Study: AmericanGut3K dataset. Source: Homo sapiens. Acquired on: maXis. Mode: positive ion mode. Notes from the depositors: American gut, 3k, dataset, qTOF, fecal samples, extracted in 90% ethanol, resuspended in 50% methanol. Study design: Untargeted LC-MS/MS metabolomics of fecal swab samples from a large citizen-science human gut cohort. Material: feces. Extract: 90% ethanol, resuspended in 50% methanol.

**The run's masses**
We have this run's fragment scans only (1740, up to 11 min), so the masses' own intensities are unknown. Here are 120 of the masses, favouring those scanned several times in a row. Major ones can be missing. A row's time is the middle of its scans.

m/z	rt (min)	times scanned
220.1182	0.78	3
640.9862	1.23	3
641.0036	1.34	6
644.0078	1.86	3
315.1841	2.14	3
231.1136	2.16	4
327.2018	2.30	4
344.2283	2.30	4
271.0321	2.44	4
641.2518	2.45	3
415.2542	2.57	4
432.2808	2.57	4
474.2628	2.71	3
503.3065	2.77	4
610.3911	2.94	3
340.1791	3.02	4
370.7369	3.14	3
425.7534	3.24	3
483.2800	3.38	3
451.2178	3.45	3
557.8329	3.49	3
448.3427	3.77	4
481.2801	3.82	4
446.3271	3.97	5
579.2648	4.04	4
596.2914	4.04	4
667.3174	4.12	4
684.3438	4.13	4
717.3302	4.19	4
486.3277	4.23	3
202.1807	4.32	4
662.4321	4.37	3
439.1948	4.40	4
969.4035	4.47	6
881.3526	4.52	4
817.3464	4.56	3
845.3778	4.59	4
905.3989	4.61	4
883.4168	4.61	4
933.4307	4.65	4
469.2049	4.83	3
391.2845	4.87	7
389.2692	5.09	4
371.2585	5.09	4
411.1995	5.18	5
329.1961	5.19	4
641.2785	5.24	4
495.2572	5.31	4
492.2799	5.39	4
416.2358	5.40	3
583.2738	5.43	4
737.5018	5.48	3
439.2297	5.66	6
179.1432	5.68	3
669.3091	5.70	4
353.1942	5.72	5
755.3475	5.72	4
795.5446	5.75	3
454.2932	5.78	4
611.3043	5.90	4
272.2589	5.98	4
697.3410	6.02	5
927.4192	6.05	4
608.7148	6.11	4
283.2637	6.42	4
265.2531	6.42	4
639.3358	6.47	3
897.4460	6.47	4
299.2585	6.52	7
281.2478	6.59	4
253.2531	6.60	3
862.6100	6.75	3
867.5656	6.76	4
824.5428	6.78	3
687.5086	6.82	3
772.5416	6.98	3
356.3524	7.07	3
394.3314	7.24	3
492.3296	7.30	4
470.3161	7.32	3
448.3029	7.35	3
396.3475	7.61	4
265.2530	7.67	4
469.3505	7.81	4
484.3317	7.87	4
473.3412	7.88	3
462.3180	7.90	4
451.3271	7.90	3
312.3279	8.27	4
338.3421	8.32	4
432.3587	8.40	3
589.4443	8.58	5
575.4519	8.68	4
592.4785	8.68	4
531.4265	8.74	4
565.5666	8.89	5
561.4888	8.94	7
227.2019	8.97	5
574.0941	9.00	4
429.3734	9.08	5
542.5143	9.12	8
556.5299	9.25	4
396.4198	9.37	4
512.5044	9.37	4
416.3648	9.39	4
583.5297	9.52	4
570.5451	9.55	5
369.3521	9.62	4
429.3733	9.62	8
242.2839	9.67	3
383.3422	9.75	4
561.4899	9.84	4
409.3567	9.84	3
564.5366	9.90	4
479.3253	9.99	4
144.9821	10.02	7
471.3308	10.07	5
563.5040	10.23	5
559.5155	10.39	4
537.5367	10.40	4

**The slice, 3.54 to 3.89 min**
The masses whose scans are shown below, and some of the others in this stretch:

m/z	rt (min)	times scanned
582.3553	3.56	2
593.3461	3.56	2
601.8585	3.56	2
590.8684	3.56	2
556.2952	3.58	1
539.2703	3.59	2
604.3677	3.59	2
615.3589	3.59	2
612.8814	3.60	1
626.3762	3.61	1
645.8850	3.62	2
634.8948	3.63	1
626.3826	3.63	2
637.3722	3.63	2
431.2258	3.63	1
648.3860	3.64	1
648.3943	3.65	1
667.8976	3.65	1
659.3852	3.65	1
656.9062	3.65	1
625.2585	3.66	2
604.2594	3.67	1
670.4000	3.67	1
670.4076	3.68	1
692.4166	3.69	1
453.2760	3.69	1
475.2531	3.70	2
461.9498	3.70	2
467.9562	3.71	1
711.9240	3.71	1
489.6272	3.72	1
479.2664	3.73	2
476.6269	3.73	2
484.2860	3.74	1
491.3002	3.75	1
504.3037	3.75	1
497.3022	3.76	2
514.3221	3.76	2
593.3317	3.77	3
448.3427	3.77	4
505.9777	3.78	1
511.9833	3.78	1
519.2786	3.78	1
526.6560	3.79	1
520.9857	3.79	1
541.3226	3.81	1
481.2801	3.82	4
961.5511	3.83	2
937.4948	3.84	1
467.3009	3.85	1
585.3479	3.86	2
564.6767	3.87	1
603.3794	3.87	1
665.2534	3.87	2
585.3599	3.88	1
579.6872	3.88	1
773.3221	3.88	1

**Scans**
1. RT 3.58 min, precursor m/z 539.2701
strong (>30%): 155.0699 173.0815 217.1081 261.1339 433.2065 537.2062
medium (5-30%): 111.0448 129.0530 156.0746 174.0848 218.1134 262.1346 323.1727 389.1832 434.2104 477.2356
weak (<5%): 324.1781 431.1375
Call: Ion C24H43O13+, likely [M+H]+ of C24H42O13; structure open. Likely class: Carboxylic acids and derivatives.
Fragment ions:
  477.2356 C22H37O11+
  433.2065 C20H33O10+
  261.1339 C12H21O6+
  217.1081 C10H17O5+
  173.0815 C8H13O4+
  155.0699 C8H11O3+
  111.0448 C6H7O2+
Ranked candidates for C24H42O13 [M+H]+:
  O=C(CCCCC(=O)OCCOCCOC(=O)CCCCC(=O)OCCOCCO)OCCOCCO (in silico): 13%
  other: 87%

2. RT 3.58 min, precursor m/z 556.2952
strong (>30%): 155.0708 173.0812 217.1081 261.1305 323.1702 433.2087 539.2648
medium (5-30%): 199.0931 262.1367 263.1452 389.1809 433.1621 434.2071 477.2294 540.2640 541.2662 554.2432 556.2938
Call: Comes out with scan 1, and together they fit one molecule, C24H42O13, as [M+H]+ there and [M+NH4]+ here. Without that clue: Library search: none. No confident formula. Small ions: 155.0708 C8H11O3+.

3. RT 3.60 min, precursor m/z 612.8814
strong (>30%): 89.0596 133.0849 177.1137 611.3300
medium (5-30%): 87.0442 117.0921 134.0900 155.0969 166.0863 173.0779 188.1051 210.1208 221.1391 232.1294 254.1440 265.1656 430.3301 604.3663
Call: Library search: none. No confident formula. Small ions: 89.0596 C4H9O2+, 87.0442 C4H7O2+.

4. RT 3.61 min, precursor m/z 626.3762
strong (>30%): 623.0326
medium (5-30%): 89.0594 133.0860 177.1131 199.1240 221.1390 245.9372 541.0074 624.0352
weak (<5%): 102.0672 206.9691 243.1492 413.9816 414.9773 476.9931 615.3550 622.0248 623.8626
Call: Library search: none. No confident formula. Small ions: 133.0860 C6H13O3+, 89.0594 C4H9O2+.

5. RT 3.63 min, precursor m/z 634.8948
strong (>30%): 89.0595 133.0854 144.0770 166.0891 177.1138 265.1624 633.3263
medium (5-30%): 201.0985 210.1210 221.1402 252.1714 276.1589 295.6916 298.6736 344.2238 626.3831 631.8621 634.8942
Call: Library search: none. No confident formula. Small ions: 144.0770 C5H10N3O2+, 89.0595 C4H9O2+.

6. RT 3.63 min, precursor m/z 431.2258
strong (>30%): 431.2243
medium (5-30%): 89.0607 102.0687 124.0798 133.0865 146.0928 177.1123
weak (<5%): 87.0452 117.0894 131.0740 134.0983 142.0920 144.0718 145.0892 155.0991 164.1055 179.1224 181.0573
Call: Ion C19H36NaO9+, likely [M+Na]+ of C19H36O9; structure open. This ion alone may not settle the call.
Fragment ions:
  431.2243 precursor
  177.1123 C8H17O4+
  133.0865 C6H13O3+
  89.0607 C4H9O2+
  87.0452 C4H7O2+

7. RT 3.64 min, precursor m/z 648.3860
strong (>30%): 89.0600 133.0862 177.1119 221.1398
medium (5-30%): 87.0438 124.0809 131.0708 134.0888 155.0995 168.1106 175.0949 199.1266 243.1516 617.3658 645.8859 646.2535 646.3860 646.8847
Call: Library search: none. No confident formula. Small ions: 133.0862 C6H13O3+, 131.0708 C6H11O3+, 89.0600 C4H9O2+, 87.0438 C4H7O2+.

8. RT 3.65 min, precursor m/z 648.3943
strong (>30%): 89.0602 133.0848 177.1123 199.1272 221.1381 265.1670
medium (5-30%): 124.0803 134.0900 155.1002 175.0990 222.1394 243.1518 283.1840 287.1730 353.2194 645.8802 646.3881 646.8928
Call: Ion formula probably C32H58NO12+. This scan alone may not settle the call.

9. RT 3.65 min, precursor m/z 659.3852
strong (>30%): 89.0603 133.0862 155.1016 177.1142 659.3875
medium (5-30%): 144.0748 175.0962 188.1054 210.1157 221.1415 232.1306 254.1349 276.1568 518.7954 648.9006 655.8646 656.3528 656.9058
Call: Ion formula probably C30H59O15+. This ion alone may not settle the call.

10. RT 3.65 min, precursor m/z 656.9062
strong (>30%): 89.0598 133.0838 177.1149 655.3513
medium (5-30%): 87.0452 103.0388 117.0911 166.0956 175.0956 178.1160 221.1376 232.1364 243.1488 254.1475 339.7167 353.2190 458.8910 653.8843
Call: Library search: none. No confident formula. Small ions: 117.0911 C6H13O2+, 103.0388 C4H7O3+, 89.0598 C4H9O2+.

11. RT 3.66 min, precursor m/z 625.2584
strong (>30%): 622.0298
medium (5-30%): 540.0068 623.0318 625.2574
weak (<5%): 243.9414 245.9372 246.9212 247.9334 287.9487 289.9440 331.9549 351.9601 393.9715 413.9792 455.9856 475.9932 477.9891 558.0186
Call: Ion formula probably C36H37N2O8+. Some main peaks are unassigned, so the spectrum may be mixed.

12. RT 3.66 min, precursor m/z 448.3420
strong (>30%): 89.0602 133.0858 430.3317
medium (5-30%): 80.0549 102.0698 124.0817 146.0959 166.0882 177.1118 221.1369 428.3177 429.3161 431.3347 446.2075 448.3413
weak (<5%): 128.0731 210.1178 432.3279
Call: Composition C27H46NO4+; not identified further. This scan alone may not settle the call.
Fragment ions:
  448.3413 precursor
  430.3317 C27H44NO3+
  146.0959 C10H12N+

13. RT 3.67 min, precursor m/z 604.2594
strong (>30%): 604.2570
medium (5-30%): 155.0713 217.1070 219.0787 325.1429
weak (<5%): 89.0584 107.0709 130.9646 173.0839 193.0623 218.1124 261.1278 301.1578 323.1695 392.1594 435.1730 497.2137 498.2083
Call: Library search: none. No confident formula. Small ions: 107.0709 C4H11O3+.

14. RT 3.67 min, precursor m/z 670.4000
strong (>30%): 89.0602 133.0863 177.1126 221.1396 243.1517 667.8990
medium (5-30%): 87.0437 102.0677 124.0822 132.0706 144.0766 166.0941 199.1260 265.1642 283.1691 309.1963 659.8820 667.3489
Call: Ion formula probably C31H60NO14+. This scan alone may not settle the call.
Fragment ions:
  283.1691 C19H23O2+
  265.1642 C12H25O6+
  221.1396 C10H21O5+
  177.1126 C8H17O4+
  133.0863 C6H13O3+
  89.0602 C4H9O2+
  87.0437 C4H7O2+

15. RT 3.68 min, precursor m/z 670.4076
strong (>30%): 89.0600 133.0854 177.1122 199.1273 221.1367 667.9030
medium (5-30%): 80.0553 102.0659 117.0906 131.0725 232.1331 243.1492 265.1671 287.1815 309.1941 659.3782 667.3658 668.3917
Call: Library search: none. No confident formula. Small ions: 102.0659 C3H8N3O+, 89.0600 C4H9O2+.

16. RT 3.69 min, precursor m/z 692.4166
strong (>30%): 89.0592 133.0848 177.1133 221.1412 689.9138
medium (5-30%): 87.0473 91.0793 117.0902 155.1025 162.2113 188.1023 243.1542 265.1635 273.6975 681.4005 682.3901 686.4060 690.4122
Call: Ion formula probably C42H54N5O4+. This scan alone may not settle the call.
Fragment ions:
  188.1023 C7H14N3O3+

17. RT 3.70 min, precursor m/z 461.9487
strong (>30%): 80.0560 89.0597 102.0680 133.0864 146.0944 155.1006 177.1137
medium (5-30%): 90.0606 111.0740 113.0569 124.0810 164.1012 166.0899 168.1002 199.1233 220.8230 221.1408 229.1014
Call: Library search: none. No confident formula. Small ions: 133.0864 C6H13O3+, 89.0597 C4H9O2+.

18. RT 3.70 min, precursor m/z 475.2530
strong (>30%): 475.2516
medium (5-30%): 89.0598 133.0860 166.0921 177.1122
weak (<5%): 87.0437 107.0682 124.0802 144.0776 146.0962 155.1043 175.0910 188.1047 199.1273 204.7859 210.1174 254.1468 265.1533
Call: Ion formula probably C21H40NaO10+. This ion alone may not settle the call.

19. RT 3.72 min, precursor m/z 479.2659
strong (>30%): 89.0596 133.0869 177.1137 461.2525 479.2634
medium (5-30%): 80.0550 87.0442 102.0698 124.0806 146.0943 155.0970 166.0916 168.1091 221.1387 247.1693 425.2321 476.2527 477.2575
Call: Ion C26H39O8+, likely [M+H]+ of C26H38O8; structure open. This scan alone may not settle the call.
Fragment ions:
  461.2525 C26H37O7+
  425.2321 C26H33O5+
  247.1693 C16H23O2+
  221.1387 C10H21O5+
  133.0869 C6H13O3+
  89.0596 C4H9O2+
  87.0442 C4H7O2+

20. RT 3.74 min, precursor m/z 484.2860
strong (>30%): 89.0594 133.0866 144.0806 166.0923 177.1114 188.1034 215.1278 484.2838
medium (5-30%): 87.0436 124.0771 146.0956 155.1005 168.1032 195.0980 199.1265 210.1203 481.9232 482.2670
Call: [M+H]+ of C20H41N3O10, probably [N-]=[N+]=NCCOCCOCCOCCOCCOCCOCCOCCOCCOCCO.
Fragment ions:
  484.2838 precursor
  215.1278 C11H19O4+
  195.0980 C6H15N2O5+
  188.1034 C7H14N3O3+ (piece *COCCOCCOCCN=[N+]=[N-])
  144.0806 C10H10N+
  133.0866 C6H13O3+ (piece *CCOCCOCCO)
  89.0594 C4H9O2+ (piece *CCOCCO)
  87.0436 C4H7O2+
Ranked candidates for C20H41N3O10 [M+H]+:
  [N-]=[N+]=NCCOCCOCCOCCOCCOCCOCCOCCOCCOCCO: 71%
  other: 29%

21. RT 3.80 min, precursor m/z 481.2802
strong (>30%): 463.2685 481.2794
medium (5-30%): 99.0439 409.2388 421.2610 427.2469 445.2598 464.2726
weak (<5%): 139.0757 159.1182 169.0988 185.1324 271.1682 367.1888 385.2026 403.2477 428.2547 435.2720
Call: Ion C26H41O8+, likely [M+H]+ of C26H40O8; structure open.
Fragment ions:
  481.2794 precursor
  463.2685 C26H39O7+
  445.2598 C26H37O6+
  427.2469 C26H35O5+
  421.2610 C24H37O6+
  409.2388 C26H33O4+
  403.2477 C24H35O5+
  385.2026 C23H29O5+
  185.1324 C14H17+
  139.0757 C8H11O2+
  99.0439 C5H7O2+

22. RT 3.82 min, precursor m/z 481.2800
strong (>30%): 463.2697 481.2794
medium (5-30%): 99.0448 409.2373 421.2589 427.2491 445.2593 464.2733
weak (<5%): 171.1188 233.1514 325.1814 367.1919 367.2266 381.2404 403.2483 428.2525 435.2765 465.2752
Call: Ion C26H41O8+, likely [M+H]+ of C26H40O8; structure open.
Fragment ions:
  481.2794 precursor
  463.2697 C26H39O7+
  445.2593 C26H37O6+
  435.2765 C25H39O6+
  427.2491 C26H35O5+
  421.2589 C24H37O6+
  409.2373 C26H33O4+
  403.2483 C24H35O5+
  367.2266 C24H31O3+
  367.1919 C23H27O4+
  99.0448 C5H7O2+

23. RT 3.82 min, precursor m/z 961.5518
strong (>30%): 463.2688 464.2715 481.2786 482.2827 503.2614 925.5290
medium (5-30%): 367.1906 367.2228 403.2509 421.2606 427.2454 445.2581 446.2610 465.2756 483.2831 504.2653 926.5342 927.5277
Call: Elutes with scan 21, and together they fit one molecule, C26H40O8, as [M+H]+ there and [2M+H]+ here. So this ion is probably C52H81O16+.
Fragment ions:
  925.5290 C52H77O14+
  481.2786 C26H41O8+
  463.2688 C26H39O7+
  445.2581 C26H37O6+
  421.2606 C24H37O6+
  367.1906 C23H27O4+

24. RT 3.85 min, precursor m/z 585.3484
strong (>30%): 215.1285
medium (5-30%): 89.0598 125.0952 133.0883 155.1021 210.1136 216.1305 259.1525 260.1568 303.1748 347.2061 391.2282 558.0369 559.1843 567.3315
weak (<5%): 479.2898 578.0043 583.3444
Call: Ion C27H53O13+, likely [M+H]+ of C27H52O13; structure open. This scan alone may not settle the call.
Fragment ions:
  347.2061 C17H31O7+
  303.1748 C22H23O+
  215.1285 C11H19O4+
  89.0598 C4H9O2+
Ranked candidates for C27H52O13 [M+H]+:
  C#CCOCCOCCOCCOCCOCCOCCOCCOCCOCCOCCOCCOCCO: 35%
  other: 65%

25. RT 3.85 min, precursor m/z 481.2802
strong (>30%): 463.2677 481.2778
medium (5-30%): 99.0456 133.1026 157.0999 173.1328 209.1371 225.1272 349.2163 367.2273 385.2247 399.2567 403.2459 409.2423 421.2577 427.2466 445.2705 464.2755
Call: Ion formula probably C26H41O8+. This scan alone may not settle the call.

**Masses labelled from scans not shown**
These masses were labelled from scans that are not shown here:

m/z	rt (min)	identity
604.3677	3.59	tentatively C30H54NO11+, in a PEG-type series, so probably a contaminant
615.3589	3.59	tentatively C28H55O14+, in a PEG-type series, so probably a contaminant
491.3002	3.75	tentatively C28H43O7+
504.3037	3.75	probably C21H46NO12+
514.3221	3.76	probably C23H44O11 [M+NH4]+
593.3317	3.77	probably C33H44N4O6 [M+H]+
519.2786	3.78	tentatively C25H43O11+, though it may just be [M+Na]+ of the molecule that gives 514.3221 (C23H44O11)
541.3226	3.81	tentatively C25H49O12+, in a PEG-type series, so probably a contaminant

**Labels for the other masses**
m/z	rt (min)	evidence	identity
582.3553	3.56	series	probably a PEG-type polymer or detergent, one of a series 44.026 Da apart in neutral mass
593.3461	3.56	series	probably a PEG-type polymer or detergent, one of a series 44.026 Da apart in neutral mass
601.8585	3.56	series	probably a PEG-type polymer or detergent, one of a series 44.026 Da apart in neutral mass
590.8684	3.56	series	probably a PEG-type polymer or detergent, one of a series 44.026 Da apart in neutral mass
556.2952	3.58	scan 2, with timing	probably [M+NH4]+ of the molecule that gives 539.2703 (C24H42O13)
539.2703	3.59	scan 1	probably C24H42O13 [M+H]+
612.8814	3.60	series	probably a PEG-type polymer or detergent, one of a series 44.026 Da apart in neutral mass
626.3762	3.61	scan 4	unlabelled
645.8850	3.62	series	probably a PEG-type polymer or detergent, one of a series 44.026 Da apart in neutral mass
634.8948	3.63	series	probably a PEG-type polymer or detergent, one of a series 44.026 Da apart in neutral mass
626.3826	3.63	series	probably a PEG-type polymer or detergent, one of a series 44.026 Da apart in neutral mass
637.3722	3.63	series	probably a PEG-type polymer or detergent, one of a series 44.026 Da apart in neutral mass
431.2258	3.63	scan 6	probably C19H36O9 [M+Na]+
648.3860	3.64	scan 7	unlabelled
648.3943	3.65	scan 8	tentatively C32H58NO12+, in a PEG-type series, so probably a contaminant
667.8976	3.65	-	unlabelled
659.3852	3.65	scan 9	tentatively C30H59O15+, in a PEG-type series, so probably a contaminant
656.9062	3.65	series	probably a PEG-type polymer or detergent, one of a series 44.026 Da apart in neutral mass
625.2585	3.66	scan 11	tentatively C36H37N2O8+ (the spectrum may be mixed)
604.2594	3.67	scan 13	unlabelled
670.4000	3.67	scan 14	tentatively C31H60NO14+
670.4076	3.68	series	probably a PEG-type polymer or detergent, one of a series 44.026 Da apart in neutral mass
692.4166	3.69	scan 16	tentatively C42H54N5O4+
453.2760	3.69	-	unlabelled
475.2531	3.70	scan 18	tentatively C21H40NaO10+
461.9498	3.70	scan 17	unlabelled
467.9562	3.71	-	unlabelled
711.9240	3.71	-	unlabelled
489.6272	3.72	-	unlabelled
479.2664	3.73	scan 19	probably C26H38O8 [M+H]+
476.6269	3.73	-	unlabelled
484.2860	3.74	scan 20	likely [N-]=[N+]=NCCOCCOCCOCCOCCOCCOCCOCCOCCOCCO, C20H41N3O10 [M+H]+, usually a lab contaminant
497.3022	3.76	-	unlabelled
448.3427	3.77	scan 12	probably C27H46NO4+
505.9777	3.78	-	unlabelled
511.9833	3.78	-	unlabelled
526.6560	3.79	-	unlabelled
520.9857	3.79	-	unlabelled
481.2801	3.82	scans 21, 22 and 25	probably C26H40O8 [M+H]+
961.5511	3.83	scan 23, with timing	probably [2M+H]+ of the molecule that gives 481.2801 (C26H40O8)
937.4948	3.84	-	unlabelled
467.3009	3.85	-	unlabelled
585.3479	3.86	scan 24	probably C27H52O13 [M+H]+, in a PEG-type series, so probably a contaminant
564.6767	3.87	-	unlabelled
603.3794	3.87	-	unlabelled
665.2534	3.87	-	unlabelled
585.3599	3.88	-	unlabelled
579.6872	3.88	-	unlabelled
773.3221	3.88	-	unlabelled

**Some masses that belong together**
- At 3.59 min, 2 masses probably come from one molecule, C24H42O13: 539.2703 [M+H]+ and 556.2952 [M+NH4]+.
- At 3.82 min, 2 masses probably come from one molecule, C26H40O8: 481.2801 [M+H]+ and 961.5511 [2M+H]+.